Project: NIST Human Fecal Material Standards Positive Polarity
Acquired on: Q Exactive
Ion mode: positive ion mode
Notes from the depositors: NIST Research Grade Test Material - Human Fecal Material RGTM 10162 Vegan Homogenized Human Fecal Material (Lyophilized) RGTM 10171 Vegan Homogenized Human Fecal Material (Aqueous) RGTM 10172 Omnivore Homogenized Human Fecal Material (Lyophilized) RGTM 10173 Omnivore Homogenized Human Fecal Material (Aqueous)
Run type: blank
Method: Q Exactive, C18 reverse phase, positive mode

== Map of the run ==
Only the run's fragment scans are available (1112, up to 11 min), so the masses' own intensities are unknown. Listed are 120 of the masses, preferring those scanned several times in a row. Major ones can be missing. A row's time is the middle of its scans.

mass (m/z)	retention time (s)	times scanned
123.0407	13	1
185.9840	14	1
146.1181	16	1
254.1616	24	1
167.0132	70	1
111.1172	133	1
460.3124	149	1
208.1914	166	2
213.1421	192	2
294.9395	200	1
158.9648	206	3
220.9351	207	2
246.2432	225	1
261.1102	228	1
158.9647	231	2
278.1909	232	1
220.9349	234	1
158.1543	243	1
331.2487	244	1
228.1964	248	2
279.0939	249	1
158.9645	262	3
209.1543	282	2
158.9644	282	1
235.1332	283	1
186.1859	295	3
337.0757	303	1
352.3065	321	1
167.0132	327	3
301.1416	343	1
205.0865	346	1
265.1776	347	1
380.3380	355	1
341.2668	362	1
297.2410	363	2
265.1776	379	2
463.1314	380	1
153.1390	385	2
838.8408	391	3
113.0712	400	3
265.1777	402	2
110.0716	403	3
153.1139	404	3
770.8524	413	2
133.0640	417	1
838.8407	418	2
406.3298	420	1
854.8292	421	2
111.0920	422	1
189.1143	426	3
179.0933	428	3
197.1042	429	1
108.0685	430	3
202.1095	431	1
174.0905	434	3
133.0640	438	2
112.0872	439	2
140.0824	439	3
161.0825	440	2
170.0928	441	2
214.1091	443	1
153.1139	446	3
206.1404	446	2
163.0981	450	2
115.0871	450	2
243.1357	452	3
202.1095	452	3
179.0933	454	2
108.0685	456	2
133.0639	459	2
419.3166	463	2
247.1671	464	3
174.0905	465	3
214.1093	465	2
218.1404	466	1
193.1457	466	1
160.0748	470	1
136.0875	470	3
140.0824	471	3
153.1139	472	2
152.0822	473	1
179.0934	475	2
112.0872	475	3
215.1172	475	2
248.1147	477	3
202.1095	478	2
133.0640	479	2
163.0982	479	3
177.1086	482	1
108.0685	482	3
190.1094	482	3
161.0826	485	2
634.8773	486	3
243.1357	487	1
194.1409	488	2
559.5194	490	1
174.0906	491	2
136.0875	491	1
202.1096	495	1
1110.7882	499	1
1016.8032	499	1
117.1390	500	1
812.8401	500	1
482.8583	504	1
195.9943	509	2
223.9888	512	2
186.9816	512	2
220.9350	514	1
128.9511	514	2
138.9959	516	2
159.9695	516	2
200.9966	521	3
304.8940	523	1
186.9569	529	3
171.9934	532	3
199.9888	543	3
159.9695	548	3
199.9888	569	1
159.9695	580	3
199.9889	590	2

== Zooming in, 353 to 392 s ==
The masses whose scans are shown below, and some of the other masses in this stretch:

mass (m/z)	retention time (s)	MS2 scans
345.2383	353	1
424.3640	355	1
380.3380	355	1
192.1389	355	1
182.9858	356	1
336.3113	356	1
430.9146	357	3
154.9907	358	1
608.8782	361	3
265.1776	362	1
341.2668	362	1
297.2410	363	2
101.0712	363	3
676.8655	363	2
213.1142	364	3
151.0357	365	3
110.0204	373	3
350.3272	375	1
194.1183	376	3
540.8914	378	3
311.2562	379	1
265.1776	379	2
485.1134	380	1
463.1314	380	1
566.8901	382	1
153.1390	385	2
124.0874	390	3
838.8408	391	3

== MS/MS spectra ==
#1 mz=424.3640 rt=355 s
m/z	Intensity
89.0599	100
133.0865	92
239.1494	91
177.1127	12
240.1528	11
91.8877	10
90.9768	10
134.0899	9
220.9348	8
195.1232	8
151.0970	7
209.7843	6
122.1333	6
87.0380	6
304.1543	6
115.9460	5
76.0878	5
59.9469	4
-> Likely Laureth-5, CCCCCCCCCCCCOCCOCCOCCOCCOCCO or a close isomer (C22H46O6, [M+NH4]+). Estimated probability 0.77. Class: Organooxygen compounds.
Possible structures for C22H46O6 [M+NH4]+ (probability):
- Laureth-5, CCCCCCCCCCCCOCCOCCOCCOCCOCCO 0.48
- CCCCCCCCCCC(C)OCCOCCOCCOCCOCCO 0.17
- CCCCCCCCCC(CC)OCCOCCOCCOCCOCCO 0.09
- CCCCCCCC(CCCC)OCCOCCOCCOCCOCCO 0.04
- none of these 0.22
Peak assignments:
- m/z 239.1494 C10H23O6+ (loss of C12H27N)
- m/z 195.1232 C8H19O5+
- m/z 151.0970 C6H15O4+

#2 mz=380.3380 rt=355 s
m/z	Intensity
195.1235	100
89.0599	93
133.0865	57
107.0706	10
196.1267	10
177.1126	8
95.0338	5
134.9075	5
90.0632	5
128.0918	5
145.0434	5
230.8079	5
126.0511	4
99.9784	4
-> [M+NH4]+ of C20H42O5; a weak lead is 3,6,9,12-Tetraoxatetracosan-1-ol, CCCCCCCCCCCCOCCOCCOCCOCCO or something close to it. Estimated probability 0.69. Class: Organooxygen compounds.
Peak assignments:
- m/z 195.1235 C8H19O5+ (loss of C12H27N)
- m/z 107.0706 C4H11O3+
- m/z 95.0338 C2H7O4+

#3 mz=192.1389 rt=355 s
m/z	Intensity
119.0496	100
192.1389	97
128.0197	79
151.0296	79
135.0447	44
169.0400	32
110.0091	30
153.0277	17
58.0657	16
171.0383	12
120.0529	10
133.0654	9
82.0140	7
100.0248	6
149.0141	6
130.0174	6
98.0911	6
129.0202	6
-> Tentatively DEET, CCN(CC)C(=O)c1cccc(C)c1 (C12H17NO, [M+H]+). Some main peaks are unassigned, so the spectrum may be mixed.

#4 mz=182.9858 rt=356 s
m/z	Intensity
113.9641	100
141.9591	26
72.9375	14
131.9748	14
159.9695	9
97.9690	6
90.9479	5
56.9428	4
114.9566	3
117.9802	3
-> Reads as inorganic or metal-containing ion. Estimated probability 0.80.

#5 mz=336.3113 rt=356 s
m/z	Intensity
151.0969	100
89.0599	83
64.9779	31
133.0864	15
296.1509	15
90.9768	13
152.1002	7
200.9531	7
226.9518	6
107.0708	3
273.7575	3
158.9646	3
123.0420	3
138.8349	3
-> [M+NH4]+ of C18H38O4; a weak lead is Triethylene Glycol Monododecyl Ether, CCCCCCCCCCCCOCCOCCOCCO or something close to it. Estimated probability 0.66. Class: Organooxygen compounds.
Peak assignments:
- m/z 151.0969 C6H15O4+ (loss of C12H27N)

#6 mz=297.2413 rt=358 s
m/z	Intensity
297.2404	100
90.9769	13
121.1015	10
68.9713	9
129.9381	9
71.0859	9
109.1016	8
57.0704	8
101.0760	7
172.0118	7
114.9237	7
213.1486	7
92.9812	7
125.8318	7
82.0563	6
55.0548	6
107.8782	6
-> Ion formula probably C16H34NaO3+. This ion alone may not settle the call.

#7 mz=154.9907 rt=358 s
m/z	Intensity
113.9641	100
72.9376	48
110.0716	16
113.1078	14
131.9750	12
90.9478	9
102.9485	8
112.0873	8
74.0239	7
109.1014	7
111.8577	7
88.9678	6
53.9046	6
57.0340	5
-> Reads as inorganic or metal-containing ion. Estimated probability 0.80.

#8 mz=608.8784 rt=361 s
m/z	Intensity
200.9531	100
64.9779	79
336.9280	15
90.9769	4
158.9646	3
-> Reads as inorganic or metal-containing ion. Estimated probability 0.80.

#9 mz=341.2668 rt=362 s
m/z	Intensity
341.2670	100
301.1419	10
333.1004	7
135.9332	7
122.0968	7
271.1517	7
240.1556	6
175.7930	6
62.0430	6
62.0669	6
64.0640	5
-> Ion formula probably C18H38NaO4+. This ion alone may not settle the call.

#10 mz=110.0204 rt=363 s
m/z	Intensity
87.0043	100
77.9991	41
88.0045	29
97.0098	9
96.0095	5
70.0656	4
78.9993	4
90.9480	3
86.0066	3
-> Reads as inorganic or metal-containing ion. Estimated probability 0.91.

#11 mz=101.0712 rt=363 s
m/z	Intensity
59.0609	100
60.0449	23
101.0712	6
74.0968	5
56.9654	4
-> C4H9N2O+; most likely C4H8N2O as [M+H]+. No structure assigned. Estimated probability 0.80.
Possible structures for C4H8N2O [M+H]+ (probability):
- N-(1-aminoethenyl)acetamide, C=C(N)NC(C)=O 0.19
- N-(methyliminomethyl)acetamide, CN=CNC(C)=O 0.07
- none of these 0.74
Peak assignments:
- m/z 101.0712 C4H9N2O+ precursor
- m/z 60.0449 C2H6NO+ (loss of C2H3N)
- m/z 59.0609 C2H7N2+ (loss of C2H2O)

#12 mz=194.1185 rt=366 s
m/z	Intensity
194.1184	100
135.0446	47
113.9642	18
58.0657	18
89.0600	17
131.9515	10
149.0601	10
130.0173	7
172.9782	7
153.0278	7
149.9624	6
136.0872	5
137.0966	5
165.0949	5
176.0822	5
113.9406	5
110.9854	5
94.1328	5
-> Ion formula probably C11H16NO2+. Estimated probability 0.58.
Peak assignments:
- m/z 194.1184 C11H16NO2+ precursor
- m/z 149.0601 C9H9O2+ (loss of C2H7N)
- m/z 137.0966 C9H13O+ (loss of C2H3NO)
- m/z 135.0446 C8H7O2+ (loss of C3H9N)
- m/z 58.0657 C3H8N+ (loss of C8H8O2)

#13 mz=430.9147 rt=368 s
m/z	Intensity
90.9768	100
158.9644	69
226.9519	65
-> Reads as salt cluster ion. Estimated probability 0.84.

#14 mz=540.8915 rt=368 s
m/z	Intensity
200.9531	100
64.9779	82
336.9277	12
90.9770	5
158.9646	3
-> Reads as inorganic or metal-containing ion. Estimated probability 0.80.

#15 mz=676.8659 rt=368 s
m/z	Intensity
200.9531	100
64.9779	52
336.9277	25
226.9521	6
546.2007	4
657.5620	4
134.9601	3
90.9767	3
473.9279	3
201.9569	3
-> Reads as inorganic or metal-containing ion. Estimated probability 0.80.

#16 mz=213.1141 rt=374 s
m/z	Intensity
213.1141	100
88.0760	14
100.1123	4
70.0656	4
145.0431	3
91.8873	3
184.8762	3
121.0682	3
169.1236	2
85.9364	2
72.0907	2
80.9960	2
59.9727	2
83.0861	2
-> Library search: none. No formula scored well. Precursor loses CO2 to 169.1236. Fragments with one fitting formula: 100.1123 C6H14N+, 83.0861 C6H11+, 70.0656 C4H8N+.

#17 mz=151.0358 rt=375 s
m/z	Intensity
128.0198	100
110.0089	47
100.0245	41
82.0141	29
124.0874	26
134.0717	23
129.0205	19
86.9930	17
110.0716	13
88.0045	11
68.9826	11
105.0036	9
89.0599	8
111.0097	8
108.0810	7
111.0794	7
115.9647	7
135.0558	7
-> Reads as magnesium adduct ion (MgC5H7N2O2+). Estimated probability 0.79.

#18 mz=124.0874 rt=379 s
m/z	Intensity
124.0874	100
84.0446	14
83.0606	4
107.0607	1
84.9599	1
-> C6H10N3+; most likely C6H9N3 as [M+H]+. No structure assigned.

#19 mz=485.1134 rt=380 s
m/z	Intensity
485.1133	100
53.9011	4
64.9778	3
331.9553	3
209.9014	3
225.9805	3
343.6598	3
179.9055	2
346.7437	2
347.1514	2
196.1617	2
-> The ion is C23H21F3N2NaO3S+. This ion alone may not settle the call.

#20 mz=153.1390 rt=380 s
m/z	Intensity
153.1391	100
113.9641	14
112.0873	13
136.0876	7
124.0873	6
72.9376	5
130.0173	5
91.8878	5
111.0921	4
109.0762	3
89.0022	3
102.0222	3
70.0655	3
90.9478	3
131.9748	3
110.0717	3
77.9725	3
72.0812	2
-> The ion is C9H17N2+. This ion alone may not settle the call.

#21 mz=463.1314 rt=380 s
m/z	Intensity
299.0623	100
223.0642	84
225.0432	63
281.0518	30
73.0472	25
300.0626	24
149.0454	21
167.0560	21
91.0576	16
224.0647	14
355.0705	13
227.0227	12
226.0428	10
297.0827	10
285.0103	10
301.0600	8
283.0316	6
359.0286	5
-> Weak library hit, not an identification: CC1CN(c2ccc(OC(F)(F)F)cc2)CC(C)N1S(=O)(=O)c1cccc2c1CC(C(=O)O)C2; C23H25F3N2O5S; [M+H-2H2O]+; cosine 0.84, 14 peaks. No formula scored well.

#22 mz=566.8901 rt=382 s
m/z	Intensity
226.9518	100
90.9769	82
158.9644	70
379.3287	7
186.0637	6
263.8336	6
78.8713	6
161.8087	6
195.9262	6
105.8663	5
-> Reads as salt cluster ion. Estimated probability 0.80.

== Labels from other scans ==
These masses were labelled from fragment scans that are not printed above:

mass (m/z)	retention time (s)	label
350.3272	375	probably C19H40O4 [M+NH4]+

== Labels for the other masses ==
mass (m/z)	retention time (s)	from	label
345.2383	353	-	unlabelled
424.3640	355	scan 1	likely Laureth-5 or an isomer, C22H46O6 [M+NH4]+, usually a lab contaminant
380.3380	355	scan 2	tentatively 3,6,9,12-Tetraoxatetracosan-1-ol or an isomer, C20H42O5 [M+NH4]+, usually a lab contaminant
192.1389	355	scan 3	tentatively DEET, C12H17NO [M+H]+ (the spectrum may be mixed)
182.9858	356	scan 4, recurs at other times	probably an inorganic or metal-containing ion (perhaps background, or a peak's tail)
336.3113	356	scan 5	tentatively Triethylene Glycol Monododecyl Ether or an isomer, C18H38O4 [M+NH4]+, usually a lab contaminant
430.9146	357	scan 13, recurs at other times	probably a salt cluster ion (perhaps background, or a peak's tail)
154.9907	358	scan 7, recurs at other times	probably an inorganic or metal-containing ion (perhaps background, or a peak's tail)
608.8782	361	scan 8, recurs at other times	probably an inorganic or metal-containing ion (perhaps background, or a peak's tail)
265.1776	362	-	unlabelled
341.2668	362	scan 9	tentatively C18H38NaO4+
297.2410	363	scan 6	tentatively C16H34NaO3+
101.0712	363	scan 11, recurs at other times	probably C4H8N2O [M+H]+ (perhaps background, or a peak's tail)
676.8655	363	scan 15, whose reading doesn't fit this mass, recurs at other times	unlabelled (perhaps background, or a peak's tail)
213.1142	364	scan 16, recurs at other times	unlabelled (perhaps background, or a peak's tail)
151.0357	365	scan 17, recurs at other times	probably a magnesium adduct ion (perhaps background, or a peak's tail)
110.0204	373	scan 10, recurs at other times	probably an inorganic or metal-containing ion (perhaps background, or a peak's tail)
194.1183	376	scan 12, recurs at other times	tentatively C11H16NO2+ (perhaps background, or a peak's tail)
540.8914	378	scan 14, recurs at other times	probably an inorganic or metal-containing ion (perhaps background, or a peak's tail)
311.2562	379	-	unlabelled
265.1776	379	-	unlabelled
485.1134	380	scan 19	probably C23H21F3N2NaO3S+
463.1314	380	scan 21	unlabelled
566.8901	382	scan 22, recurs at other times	probably a salt cluster ion (perhaps background, or a peak's tail)
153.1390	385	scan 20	probably C9H17N2+
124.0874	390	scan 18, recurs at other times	probably C6H9N3 [M+H]+ (perhaps background, or a peak's tail)
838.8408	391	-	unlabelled